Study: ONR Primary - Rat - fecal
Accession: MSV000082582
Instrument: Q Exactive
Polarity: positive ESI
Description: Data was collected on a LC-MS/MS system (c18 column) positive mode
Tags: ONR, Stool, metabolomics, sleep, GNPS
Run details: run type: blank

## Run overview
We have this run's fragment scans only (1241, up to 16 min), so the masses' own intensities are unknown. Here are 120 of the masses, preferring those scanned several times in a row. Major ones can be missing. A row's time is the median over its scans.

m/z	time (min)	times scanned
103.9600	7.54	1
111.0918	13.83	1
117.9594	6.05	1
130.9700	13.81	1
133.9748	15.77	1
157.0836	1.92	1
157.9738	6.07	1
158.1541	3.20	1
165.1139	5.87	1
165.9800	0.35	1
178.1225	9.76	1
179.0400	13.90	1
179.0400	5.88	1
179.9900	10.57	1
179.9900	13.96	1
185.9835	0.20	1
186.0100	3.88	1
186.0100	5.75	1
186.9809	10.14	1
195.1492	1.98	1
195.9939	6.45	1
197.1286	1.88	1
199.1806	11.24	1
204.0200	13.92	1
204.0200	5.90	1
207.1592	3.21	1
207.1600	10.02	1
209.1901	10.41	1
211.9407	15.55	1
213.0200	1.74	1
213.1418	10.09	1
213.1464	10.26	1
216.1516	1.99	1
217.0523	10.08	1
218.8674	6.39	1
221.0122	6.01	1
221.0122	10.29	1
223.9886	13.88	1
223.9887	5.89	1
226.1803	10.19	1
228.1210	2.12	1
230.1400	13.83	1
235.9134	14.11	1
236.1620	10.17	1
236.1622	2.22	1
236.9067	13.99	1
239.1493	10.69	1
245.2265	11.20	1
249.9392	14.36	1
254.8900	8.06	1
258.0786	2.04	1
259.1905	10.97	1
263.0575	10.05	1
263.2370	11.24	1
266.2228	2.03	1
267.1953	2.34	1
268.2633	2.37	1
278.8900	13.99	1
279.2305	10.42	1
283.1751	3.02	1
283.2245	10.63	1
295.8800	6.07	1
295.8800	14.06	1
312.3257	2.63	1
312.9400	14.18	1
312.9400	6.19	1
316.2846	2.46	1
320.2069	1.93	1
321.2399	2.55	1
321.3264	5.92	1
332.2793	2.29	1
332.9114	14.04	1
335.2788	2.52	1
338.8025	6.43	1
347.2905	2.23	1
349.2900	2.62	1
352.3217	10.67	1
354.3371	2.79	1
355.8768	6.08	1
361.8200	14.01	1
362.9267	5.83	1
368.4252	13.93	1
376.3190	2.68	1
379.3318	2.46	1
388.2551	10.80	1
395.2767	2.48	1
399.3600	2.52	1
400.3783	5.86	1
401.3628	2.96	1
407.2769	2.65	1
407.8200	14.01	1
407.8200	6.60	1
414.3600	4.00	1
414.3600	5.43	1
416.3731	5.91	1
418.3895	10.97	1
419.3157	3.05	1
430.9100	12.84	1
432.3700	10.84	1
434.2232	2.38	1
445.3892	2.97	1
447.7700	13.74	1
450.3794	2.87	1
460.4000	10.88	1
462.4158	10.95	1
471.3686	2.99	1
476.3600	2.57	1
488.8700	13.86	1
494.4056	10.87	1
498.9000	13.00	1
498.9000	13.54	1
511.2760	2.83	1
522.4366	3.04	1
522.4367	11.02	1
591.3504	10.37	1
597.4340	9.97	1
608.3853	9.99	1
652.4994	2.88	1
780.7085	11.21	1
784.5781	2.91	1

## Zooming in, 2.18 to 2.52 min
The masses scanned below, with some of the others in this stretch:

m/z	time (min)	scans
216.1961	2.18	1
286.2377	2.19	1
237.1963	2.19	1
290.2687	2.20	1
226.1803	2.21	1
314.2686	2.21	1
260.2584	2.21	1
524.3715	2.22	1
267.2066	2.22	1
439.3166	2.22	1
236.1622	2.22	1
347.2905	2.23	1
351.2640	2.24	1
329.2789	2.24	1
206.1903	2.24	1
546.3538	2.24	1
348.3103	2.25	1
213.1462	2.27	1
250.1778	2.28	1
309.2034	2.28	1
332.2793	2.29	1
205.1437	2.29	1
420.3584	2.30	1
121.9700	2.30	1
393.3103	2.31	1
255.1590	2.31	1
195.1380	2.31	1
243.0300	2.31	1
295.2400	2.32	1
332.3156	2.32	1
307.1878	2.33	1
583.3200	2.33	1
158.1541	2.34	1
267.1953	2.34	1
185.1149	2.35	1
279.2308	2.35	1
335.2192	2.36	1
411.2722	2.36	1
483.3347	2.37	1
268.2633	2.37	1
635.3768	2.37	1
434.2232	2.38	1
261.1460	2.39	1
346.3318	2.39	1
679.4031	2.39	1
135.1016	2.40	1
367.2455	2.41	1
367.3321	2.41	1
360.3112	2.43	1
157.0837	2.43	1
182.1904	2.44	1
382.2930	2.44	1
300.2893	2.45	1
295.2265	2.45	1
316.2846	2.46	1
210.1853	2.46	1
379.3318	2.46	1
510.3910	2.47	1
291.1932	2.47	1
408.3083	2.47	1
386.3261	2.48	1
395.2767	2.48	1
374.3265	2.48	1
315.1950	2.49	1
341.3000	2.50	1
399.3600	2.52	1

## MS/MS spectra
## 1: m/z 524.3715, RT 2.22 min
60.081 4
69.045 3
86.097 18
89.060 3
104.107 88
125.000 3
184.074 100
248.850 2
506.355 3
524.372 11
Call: LPC 18:0, C26H54NO7P, [M+H]+; lysophosphatidylcholine by its class-specific fragments. The spectrum gives chain length, not branching or attachment site.
Peak formulas, by exact mass: 524.372: C26H55NO7P+ precursor; 184.074: C5H15NO4P+; 104.107: C5H14NO+; 86.097: C5H12N+

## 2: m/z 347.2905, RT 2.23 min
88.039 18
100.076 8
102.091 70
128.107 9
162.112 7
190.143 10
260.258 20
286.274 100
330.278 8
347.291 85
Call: Ion formula probably C18H39N2O4+.
Peak formulas, by exact mass: 347.291: C18H39N2O4+ precursor; 286.274: C17H36NO2+ (loss of CH3NO2); 260.258: C15H34NO2+ (loss of C3H5NO2); 190.143: C9H20NO3+ (loss of C9H19NO); 162.112: C7H16NO3+ (loss of C11H23NO); 128.107: C7H14NO+; 102.091: C5H12NO+; 100.076: C5H10NO+; 88.039: C3H6NO2+

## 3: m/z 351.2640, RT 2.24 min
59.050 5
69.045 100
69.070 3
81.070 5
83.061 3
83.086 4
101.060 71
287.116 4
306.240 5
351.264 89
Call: C20H35N2O3+ fits the precursor's mass; [M+H]+ of C20H34N2O3. Structure not assigned.
Peak formulas, by exact mass: 351.264: C20H35N2O3+ precursor; 101.060: C5H9O2+; 81.070: C6H9+; 69.045: C3H5N2+; 59.050: C3H7O+

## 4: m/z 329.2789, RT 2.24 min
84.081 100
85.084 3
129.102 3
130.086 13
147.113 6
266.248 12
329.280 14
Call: [M+H]+ of Lauroyl Lysine (C18H36N2O3); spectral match. CCCCCCCCCCCC(=O)NCCCCC(N)C(=O)O Ambiguous: Lys-C12:0 fits too. Compound class: Carboxylic acids and derivatives.
Peak formulas, by exact mass: 329.280: C18H37N2O3+ precursor; 266.248: C17H32NO+ (loss of CH5NO2); 147.113: C6H15N2O2+ (loss of C12H22O); 130.086: C6H12NO2+ (loss of C12H25NO); 129.102: C6H13N2O+; 84.081: C5H10N+

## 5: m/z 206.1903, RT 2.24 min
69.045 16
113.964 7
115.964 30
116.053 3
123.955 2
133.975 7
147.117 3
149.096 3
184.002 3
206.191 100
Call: Losses from the precursor: C3H9N to 147.117. By mass alone: 147.117 C11H15+.

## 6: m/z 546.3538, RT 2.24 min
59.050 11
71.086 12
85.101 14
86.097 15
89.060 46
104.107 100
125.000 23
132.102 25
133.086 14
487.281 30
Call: Comes out with scan 1, and the two masses fit one molecule, C26H54NO7P, as [M+H]+ there and [M+Na]+ here. [M+Na]+ of C26H54NO7P. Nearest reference: LPC 18:0; the fit is partial. Belongs to lysophosphatidylcholine.
Peak formulas, by exact mass: 487.281: C23H45NaO7P+ (loss of C3H9N); 104.107: C5H14NO+; 86.097: C5H12N+

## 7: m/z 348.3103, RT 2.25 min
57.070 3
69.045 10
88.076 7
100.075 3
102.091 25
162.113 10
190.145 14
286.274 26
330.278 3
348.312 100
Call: Ion formula probably C19H42NO4+.
Possible structures for C19H42NO4 [M]+ (probability): 13% CCCCCCCCCCCCOC(O)C[N+](C)(CCO)CCO; 87% none of these
Peak formulas, by exact mass: 348.312: C19H42NO4+ precursor; 286.274: C17H36NO2+ (loss of C2H6O2); 190.145: C9H20NO3+ (loss of C10H22O); 162.113: C7H16NO3+ (loss of C12H26O); 102.091: C5H12NO+; 100.075: C5H10NO+; 88.076: C4H10NO+; 57.070: C4H9+

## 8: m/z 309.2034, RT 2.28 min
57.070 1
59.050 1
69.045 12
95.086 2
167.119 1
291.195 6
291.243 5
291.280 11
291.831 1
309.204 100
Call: By mass alone: 95.086 C7H11+, 69.045 C3H5N2+, 59.050 C3H7O+, 57.070 C4H9+.

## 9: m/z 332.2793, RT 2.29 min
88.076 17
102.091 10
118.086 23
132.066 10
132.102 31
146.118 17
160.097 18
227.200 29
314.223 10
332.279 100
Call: Likely formula C18H37NO4 ([M+H]+, ion C18H38NO4+).
Peak formulas, by exact mass: 332.279: C18H38NO4+ precursor; 227.200: C14H27O2+ (loss of C4H11NO2); 160.097: C7H14NO3+ (loss of C11H24O); 146.118: C7H16NO2+ (loss of C11H22O2); 132.102: C6H14NO2+; 132.066: C5H10NO3+; 118.086: C5H12NO2+; 102.091: C5H12NO+; 88.076: C4H10NO+

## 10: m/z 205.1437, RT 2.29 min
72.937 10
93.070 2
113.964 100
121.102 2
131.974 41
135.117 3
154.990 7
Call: Likely inorganic or metal-containing ion.

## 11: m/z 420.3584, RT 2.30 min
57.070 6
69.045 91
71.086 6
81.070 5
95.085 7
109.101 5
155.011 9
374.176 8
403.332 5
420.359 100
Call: C25H46N3O2+ fits the precursor's mass; [M+H]+ of C25H45N3O2. Structure not assigned.
Peak formulas, by exact mass: 420.359: C25H46N3O2+ precursor; 403.332: C25H43N2O2+ (loss of NH3); 109.101: C8H13+; 95.085: C7H11+; 81.070: C6H9+; 71.086: C5H11+; 69.045: C3H5N2+; 57.070: C4H9+

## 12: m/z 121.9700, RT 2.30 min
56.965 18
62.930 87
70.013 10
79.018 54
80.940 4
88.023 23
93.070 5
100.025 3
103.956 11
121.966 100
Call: No annotation.

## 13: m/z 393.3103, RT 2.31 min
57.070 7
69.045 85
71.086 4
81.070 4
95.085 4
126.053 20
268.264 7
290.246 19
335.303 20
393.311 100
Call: Candidate ion formulas, none certain: C23H41N2O3+, score 0.60. The first would be C23H40N2O3 as [M+H]+. Under C23H41N2O3+: fragment formulas: 268.264 C17H34NO+, 95.085 C7H11+, 81.070 C6H9+, 71.086 C5H11+, 69.045 C3H5N2+, 57.070 C4H9+.

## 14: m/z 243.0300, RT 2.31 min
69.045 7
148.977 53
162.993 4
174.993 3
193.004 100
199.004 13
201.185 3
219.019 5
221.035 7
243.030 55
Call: Likely metal adduct ion.

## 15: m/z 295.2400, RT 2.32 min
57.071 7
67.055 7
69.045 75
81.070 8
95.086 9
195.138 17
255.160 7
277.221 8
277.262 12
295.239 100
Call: By mass alone: 95.086 C7H11+, 81.070 C6H9+, 69.045 C3H5N2+, 67.055 C5H7+, 57.071 C4H9+.

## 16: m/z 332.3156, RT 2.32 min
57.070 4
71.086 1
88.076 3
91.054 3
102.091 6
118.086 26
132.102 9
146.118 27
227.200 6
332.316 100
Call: Ion formula C19H42NO3+; adduct and structure open. Class: Organonitrogen compounds.
Peak formulas, by exact mass: 332.316: C19H42NO3+ precursor; 146.118: C7H16NO2+ (loss of C12H26O); 132.102: C6H14NO2+; 118.086: C5H12NO2+; 102.091: C5H12NO+; 91.054: C7H7+; 88.076: C4H10NO+; 71.086: C5H11+; 57.070: C4H9+

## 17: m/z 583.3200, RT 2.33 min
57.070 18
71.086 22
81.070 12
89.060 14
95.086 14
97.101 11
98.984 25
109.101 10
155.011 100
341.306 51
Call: By mass alone: 109.101 C8H13+, 97.101 C7H13+, 95.086 C7H11+, 89.060 C4H9O2+, 81.070 C6H9+, 71.086 C5H11+, 57.070 C4H9+.

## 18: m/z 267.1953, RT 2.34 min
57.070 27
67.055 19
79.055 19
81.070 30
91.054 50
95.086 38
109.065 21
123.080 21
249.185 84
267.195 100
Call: Level 3: related to FA 18:3;O, with -C2H4 (-28.0313 Da). So [M+H]+ of C16H26O3. The link is tentative.
Peak formulas, by exact mass: 267.195: C16H27O3+ precursor; 249.185: C16H25O2+ (loss of H2O); 123.080: C8H11O+ (loss of C8H16O2); 109.065: C7H9O+ (loss of C9H18O2); 95.086: C7H11+ (loss of C9H16O3); 91.054: C7H7+ (loss of C9H20O3); 81.070: C6H9+ (loss of C10H18O3); 79.055: C6H7+ (loss of C10H20O3); 67.055: C5H7+; 57.070: C4H9+

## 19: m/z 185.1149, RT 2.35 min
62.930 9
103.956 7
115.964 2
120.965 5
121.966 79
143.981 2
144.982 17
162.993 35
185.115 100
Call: Likely inorganic or metal-containing ion.

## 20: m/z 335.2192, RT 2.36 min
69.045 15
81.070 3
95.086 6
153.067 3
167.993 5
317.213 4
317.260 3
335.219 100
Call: Ion formula probably C18H32NaO4+. This spectrum alone may not be enough to confirm it.

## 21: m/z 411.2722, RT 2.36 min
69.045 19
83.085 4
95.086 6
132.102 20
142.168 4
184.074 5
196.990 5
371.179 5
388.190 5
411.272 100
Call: By mass alone: 132.102 C6H14NO2+, 95.086 C7H11+, 83.085 C6H11+, 69.045 C3H5N2+.

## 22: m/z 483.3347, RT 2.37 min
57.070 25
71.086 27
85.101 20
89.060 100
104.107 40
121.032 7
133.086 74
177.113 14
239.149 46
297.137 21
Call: Ion formula probably C24H51O7S+.
Peak formulas, by exact mass: 297.137: C12H25O6S+ (loss of C12H26O); 239.149: C10H23O6+; 121.032: C4H9O2S+; 85.101: C6H13+; 71.086: C5H11+; 57.070: C4H9+

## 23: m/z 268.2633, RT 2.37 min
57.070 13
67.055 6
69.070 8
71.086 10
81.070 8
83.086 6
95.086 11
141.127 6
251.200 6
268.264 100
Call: Ion formula C17H34NO+; adduct and structure open.
Peak formulas, by exact mass: 268.264: C17H34NO+ precursor; 141.127: C9H17O+ (loss of C8H17N); 95.086: C7H11+ (loss of C10H23NO); 83.086: C6H11+ (loss of C11H23NO); 81.070: C6H9+ (loss of C11H25NO); 71.086: C5H11+ (loss of C12H23NO); 69.070: C5H9+ (loss of C12H25NO); 67.055: C5H7+; 57.070: C4H9+

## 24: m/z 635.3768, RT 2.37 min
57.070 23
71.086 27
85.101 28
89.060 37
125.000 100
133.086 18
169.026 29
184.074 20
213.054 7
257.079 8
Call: By mass alone: 133.086 C6H13O3+, 89.060 C4H9O2+, 85.101 C6H13+, 71.086 C5H11+, 57.070 C4H9+. Often a marker: 133.086 (polyethylene glycol unit), 89.060 (polyethylene glycol unit); isomers are possible. Candidate ion formulas, none certain: C33H56NaO10+, score 0.18.

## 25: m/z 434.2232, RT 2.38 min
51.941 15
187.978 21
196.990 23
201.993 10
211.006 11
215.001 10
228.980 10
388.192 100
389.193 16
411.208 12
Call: Unknown.

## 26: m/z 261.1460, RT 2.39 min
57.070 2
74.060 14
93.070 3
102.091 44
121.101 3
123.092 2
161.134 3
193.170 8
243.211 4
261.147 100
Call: By mass alone: 123.092 C7H11N2+, 121.101 C9H13+, 102.091 C5H12NO+, 93.070 C7H9+, 74.060 C3H8NO+, 57.070 C4H9+. Candidate ion formulas, none certain: C12H17N6O+, score 0.50.

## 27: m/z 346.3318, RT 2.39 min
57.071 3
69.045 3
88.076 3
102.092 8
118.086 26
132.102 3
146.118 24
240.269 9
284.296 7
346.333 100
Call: Likely formula C20H43NO3 ([M+H]+, ion C20H44NO3+). Class: Organonitrogen compounds.
Possible structures (probability): 6% tris(2-hydroxyethyl)-tetradecylazanium, CCCCCCCCCCCCCC[N+](CCO)(CCO)CCO as [M]+; 4% CC(C)CCCCCCCCCCOCCCN(CCO)CCO as [M+H]+; 4% 2-[2-(2-hydroxyethoxy)ethyl-tetradecylamino]ethanol, CCCCCCCCCCCCCCN(CCO)CCOCCO as [M+H]+; 86% none of these
Peak formulas, by exact mass: 346.333: C20H44NO3+ precursor; 240.269: C16H34N+ (loss of C4H10O3); 146.118: C7H16NO2+; 132.102: C6H14NO2+; 118.086: C5H12NO2+; 102.092: C5H12NO+; 88.076: C4H10NO+; 57.071: C4H9+

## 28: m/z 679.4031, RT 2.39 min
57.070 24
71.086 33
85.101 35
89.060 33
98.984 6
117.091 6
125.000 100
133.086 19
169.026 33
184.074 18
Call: By mass alone: 133.086 C6H13O3+, 117.091 C6H13O2+, 89.060 C4H9O2+, 85.101 C6H13+, 71.086 C5H11+, 57.070 C4H9+. Often a marker: 133.086 (polyethylene glycol unit), 89.060 (polyethylene glycol unit); isomers are possible. Candidate ion formulas, none certain: C35H60NaO11+, score 0.25.

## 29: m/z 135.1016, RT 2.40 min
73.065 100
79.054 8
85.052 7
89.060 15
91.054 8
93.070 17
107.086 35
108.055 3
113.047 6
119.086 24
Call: [M+H]+ of C6H14O3, probably 2-(2-Ethoxyethoxy)ethanol, CCOCCOCCO. Class: Organooxygen compounds. A better scan would help confirm this.
Possible structures for C6H14O3 [M+H]+ (probability): 74% 2-(2-Ethoxyethoxy)ethanol, CCOCCOCCO; 26% none of these
Peak formulas, by exact mass: 89.060: C4H9O2+ (loss of C2H6O); 73.065: C4H9O+ (piece *CCOCC)

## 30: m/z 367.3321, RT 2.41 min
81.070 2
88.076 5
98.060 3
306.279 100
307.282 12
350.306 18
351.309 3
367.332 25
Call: Tentatively N-[2-(2-hydroxyethylamino)ethyl]octadeca-9,12-dienamide, CCCCCC=CCC=CCCCCCCCC(=O)NCCNCCO or a related isomer (C22H42N2O2, [M+H]+). Class: Carboximidic acids and derivatives.
Possible structures for C22H42N2O2 [M+H]+ (probability): 32% N-[2-(2-hydroxyethylamino)ethyl]octadeca-9,12-dienamide, CCCCCC=CCC=CCCCCCCCC(=O)NCCNCCO; 68% none of these
Peak formulas, by exact mass: 367.332: C22H43N2O2+ precursor; 350.306: C22H40NO2+ (loss of NH3); 306.279: C20H36NO+ (loss of C2H7NO); 88.076: C4H10NO+

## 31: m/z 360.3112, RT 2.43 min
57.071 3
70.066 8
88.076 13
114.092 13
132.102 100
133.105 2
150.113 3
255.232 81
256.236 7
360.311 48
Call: Ion formula C20H42NO4+; adduct and structure open. Class: Fatty Acyls.
Peak formulas, by exact mass: 360.311: C20H42NO4+ precursor; 255.232: C16H31O2+ (loss of C4H11NO2); 132.102: C6H14NO2+; 114.092: C6H12NO+; 88.076: C4H10NO+; 70.066: C4H8N+

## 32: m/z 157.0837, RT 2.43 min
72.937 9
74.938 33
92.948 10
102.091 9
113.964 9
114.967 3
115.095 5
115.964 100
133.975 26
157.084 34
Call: Ion formula probably C6H14NaO3+. Another ion of the same compound would help confirm this. Some main peaks are unassigned, so the spectrum may be mixed.

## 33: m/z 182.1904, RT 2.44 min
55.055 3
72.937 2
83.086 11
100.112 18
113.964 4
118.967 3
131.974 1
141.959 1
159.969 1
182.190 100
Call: Ion formula C12H24N+; adduct and structure open. Class: Organonitrogen compounds.
Peak formulas, by exact mass: 182.190: C12H24N+ precursor; 100.112: C6H14N+ (loss of C6H10); 83.086: C6H11+ (loss of C6H13N); 55.055: C4H7+ (loss of C8H17N)

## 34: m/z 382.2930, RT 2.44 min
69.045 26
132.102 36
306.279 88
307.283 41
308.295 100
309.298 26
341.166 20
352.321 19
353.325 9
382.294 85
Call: Tentatively 2-[bis(2-hydroxyethyl)amino]ethyl tetradecanoate, CCCCCCCCCCCCCC(=O)OCCN(CCO)CCO or a related isomer (C20H41NO4, [M+Na]+). Class: Fatty Acyls. Another ion of the same compound would help confirm this.
Peak formulas, by exact mass: 382.294: C20H41NNaO4+ precursor; 308.295: C20H38NO+; 306.279: C20H36NO+; 132.102: C6H14NO2+

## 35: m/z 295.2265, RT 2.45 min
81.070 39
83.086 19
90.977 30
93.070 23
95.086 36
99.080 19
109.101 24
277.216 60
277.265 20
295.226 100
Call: Ion formula C18H31O3+; adduct and structure open.
Peak formulas, by exact mass: 295.226: C18H31O3+ precursor; 277.216: C18H29O2+ (loss of H2O); 109.101: C8H13+ (loss of C10H18O3); 99.080: C6H11O+ (loss of C12H20O2); 95.086: C7H11+; 93.070: C7H9+; 83.086: C6H11+; 81.070: C6H9+

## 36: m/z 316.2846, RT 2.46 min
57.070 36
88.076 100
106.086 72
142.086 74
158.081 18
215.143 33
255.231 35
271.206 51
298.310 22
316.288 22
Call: Likely formula C18H37NO3 ([M+H]+, ion C18H38NO3+).
Possible structures for C18H37NO3 [M+H]+ (probability): 38% N,N-bis(2-hydroxyethyl)tetradecanamide, CCCCCCCCCCCCCC(=O)N(CCO)CCO; 62% none of these
Peak formulas, by exact mass: 316.288: C18H38NO3+ precursor; 255.231: C16H31O2+ (loss of C2H7NO); 142.086: C7H12NO2+; 106.086: C4H12NO2+; 88.076: C4H10NO+; 57.070: C4H9+

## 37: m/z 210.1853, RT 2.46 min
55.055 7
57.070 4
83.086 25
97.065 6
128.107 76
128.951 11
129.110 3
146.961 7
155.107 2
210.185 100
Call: Likely formula C13H23NO ([M+H]+, ion C13H24NO+).
Possible structures for C13H23NO [M+H]+ (probability): 40% N,N-dicyclohexylformamide, O=CN(C1CCCCC1)C1CCCCC1; 7% N-cyclohexylcyclohexanecarboxamide, O=C(NC1CCCCC1)C1CCCCC1; 53% none of these
Peak formulas, by exact mass: 210.185: C13H24NO+ precursor; 128.107: C7H14NO+ (loss of C6H10); 97.065: C6H9O+ (loss of C7H15N); 83.086: C6H11+ (loss of C7H13NO); 57.070: C4H9+ (loss of C9H15NO); 55.055: C4H7+ (loss of C9H17NO)

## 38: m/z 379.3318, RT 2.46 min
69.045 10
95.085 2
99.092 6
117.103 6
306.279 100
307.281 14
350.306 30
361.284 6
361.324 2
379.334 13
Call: Ion formula probably C23H43N2O2+.
Peak formulas, by exact mass: 379.334: C23H43N2O2+ precursor; 350.306: C22H40NO2+ (loss of CH3N); 306.279: C20H36NO+ (loss of C3H7NO); 117.103: C5H13N2O+; 99.092: C5H11N2+; 69.045: C3H5N2+

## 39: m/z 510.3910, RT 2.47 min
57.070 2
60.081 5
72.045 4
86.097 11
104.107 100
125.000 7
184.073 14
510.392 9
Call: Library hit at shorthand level: LPC O-18:0 | C26H56NO6P | [M+H]+. Compound class: ether lysophosphatidylcholine.
Peak formulas, by exact mass: 510.392: C26H57NO6P+ precursor; 184.073: C5H15NO4P+; 125.000: C2H6O4P+; 104.107: C5H14NO+; 86.097: C5H12N+; 60.081: C3H10N+; 57.070: C4H9+

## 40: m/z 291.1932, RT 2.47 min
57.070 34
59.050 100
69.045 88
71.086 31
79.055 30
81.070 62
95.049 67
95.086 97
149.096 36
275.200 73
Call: By mass alone: 95.086 C7H11+, 95.049 C6H7O+, 81.070 C6H9+, 79.055 C6H7+, 71.086 C5H11+, 69.045 C3H5N2+, 59.050 C3H7O+, 57.070 C4H9+.

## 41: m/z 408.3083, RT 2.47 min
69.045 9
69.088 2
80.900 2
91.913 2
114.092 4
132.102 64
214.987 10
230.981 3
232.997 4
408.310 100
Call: Likely formula C22H43NO4 ([M+Na]+, ion C22H43NNaO4+). Class: Fatty Acyls. Another ion of the same compound would help confirm this.
Peak formulas, by exact mass: 408.310: C22H43NNaO4+ precursor; 132.102: C6H14NO2+; 114.092: C6H12NO+

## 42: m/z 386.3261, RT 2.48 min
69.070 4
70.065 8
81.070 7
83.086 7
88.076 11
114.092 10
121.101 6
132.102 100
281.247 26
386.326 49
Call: Comes out with scan 41, and the two masses fit one molecule, C22H43NO4, as [M+Na]+ there and [M+H]+ here. So this ion is probably C22H44NO4+.
Peak formulas, by exact mass: 386.326: C22H44NO4+ precursor; 281.247: C18H33O2+ (loss of C4H11NO2); 132.102: C6H14NO2+; 121.101: C9H13+; 114.092: C6H12NO+; 88.076: C4H10NO+; 83.086: C6H11+; 81.070: C6H9+; 70.065: C4H8N+

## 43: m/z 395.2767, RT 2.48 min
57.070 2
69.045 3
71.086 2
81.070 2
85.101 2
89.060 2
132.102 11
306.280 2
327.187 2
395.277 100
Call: By mass alone: 132.102 C6H14NO2+, 89.060 C4H9O2+, 85.101 C6H13+, 81.070 C6H9+, 71.086 C5H11+, 69.045 C3H5N2+, 57.070 C4H9+.

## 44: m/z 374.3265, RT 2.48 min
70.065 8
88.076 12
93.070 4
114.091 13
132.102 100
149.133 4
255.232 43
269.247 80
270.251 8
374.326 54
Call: Likely formula C21H43NO4 ([M+H]+, ion C21H44NO4+).
Possible structures for C21H43NO4 [M+H]+ (probability): 50% 2-[bis(2-hydroxyethyl)amino]ethyl pentadecanoate, CCCCCCCCCCCCCCC(=O)OCCN(CCO)CCO; 50% none of these
Peak formulas, by exact mass: 374.326: C21H44NO4+ precursor; 269.247: C17H33O2+ (loss of C4H11NO2); 255.232: C16H31O2+ (loss of C5H13NO2); 149.133: C11H17+; 132.102: C6H14NO2+; 114.091: C6H12NO+; 88.076: C4H10NO+; 70.065: C4H8N+

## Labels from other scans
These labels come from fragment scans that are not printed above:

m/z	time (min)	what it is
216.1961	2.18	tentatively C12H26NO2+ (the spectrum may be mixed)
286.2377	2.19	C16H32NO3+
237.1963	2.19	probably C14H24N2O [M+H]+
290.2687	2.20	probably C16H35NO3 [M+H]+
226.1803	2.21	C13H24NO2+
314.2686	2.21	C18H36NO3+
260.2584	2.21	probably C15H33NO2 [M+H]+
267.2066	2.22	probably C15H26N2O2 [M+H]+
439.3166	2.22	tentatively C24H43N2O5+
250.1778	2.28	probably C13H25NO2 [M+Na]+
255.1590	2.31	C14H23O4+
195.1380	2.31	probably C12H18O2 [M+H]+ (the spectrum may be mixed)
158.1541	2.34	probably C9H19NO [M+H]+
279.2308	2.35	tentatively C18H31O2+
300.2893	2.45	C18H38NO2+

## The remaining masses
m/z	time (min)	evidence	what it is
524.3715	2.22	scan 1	LPC 18:0, C26H54NO7P [M+H]+
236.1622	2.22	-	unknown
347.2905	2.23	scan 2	tentatively C18H39N2O4+
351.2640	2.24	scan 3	probably C20H34N2O3 [M+H]+
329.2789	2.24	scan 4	putatively Lauroyl Lysine or an isomer, C18H36N2O3 [M+H]+
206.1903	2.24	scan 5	unknown
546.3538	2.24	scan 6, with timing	probably [M+Na]+ of the molecule that gives 524.3715 (LPC 18:0)
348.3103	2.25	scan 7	tentatively C19H42NO4+
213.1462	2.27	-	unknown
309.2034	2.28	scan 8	unknown
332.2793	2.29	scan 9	probably C18H37NO4 [M+H]+
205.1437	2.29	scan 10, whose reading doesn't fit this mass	unknown
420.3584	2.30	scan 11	probably C25H45N3O2 [M+H]+
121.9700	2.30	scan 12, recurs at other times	unknown (perhaps background, or a peak's tail)
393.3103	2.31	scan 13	unknown
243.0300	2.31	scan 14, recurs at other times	probably a metal adduct ion (perhaps background, or a peak's tail)
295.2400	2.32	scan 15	unknown
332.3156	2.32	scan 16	C19H42NO3+
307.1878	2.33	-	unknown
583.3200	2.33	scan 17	unknown
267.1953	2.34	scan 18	probably C16H26O3 [M+H]+
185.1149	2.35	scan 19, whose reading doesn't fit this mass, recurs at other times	unknown (perhaps background, or a peak's tail)
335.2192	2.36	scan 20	tentatively C18H32NaO4+
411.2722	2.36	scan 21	unknown
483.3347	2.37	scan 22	tentatively C24H51O7S+
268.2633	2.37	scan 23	C17H34NO+
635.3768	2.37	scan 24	unknown
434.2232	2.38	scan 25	unknown
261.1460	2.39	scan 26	unknown
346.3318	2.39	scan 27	probably C20H43NO3 [M+H]+
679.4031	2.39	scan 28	unknown
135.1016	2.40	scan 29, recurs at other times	likely 2-(2-Ethoxyethoxy)ethanol, C6H14O3 [M+H]+, usually a lab contaminant (perhaps background, or a peak's tail)
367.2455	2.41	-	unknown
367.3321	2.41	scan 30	tentatively N-[2-(2-hydroxyethylamino)ethyl]octadeca-9,12-dienamide or an isomer, C22H42N2O2 [M+H]+
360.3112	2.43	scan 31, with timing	probably [M+H]+ of the molecule that gives 382.2930 (C20H41NO4), usually a lab contaminant
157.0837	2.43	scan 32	tentatively C6H14NaO3+ (the spectrum may be mixed)
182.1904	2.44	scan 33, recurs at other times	C12H24N+ (perhaps background, or a peak's tail)
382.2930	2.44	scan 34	tentatively 2-[bis(2-hydroxyethyl)amino]ethyl tetradecanoate or an isomer, C20H41NO4 [M+Na]+, usually a lab contaminant
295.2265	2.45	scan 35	C18H31O3+
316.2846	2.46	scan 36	probably C18H37NO3 [M+H]+
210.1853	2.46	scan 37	probably C13H23NO [M+H]+
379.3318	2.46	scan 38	tentatively C23H43N2O2+
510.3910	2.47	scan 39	putatively LPC O-18:0, C26H56NO6P [M+H]+
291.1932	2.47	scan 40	unknown
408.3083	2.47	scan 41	probably C22H43NO4 [M+Na]+
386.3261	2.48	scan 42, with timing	probably [M+H]+ of the molecule that gives 408.3083 (C22H43NO4)
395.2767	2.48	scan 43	unknown
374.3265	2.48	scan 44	probably C21H43NO4 [M+H]+
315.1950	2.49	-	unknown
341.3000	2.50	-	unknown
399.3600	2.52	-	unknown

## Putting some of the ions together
- At 2.22 min, 2 masses probably come from one molecule, LPC 18:0 (C26H54NO7P): 524.3715 [M+H]+ and 546.3538 [M+Na]+.
- At 2.44 min, 2 masses probably come from one molecule, tentatively 2-[bis(2-hydroxyethyl)amino]ethyl tetradecanoate or an isomer (C20H41NO4), usually a lab contaminant: 382.2930 [M+Na]+ and 360.3112 [M+H]+.
- At 2.47 min, 2 masses probably come from one molecule, C22H43NO4: 408.3083 [M+Na]+ and 386.3261 [M+H]+.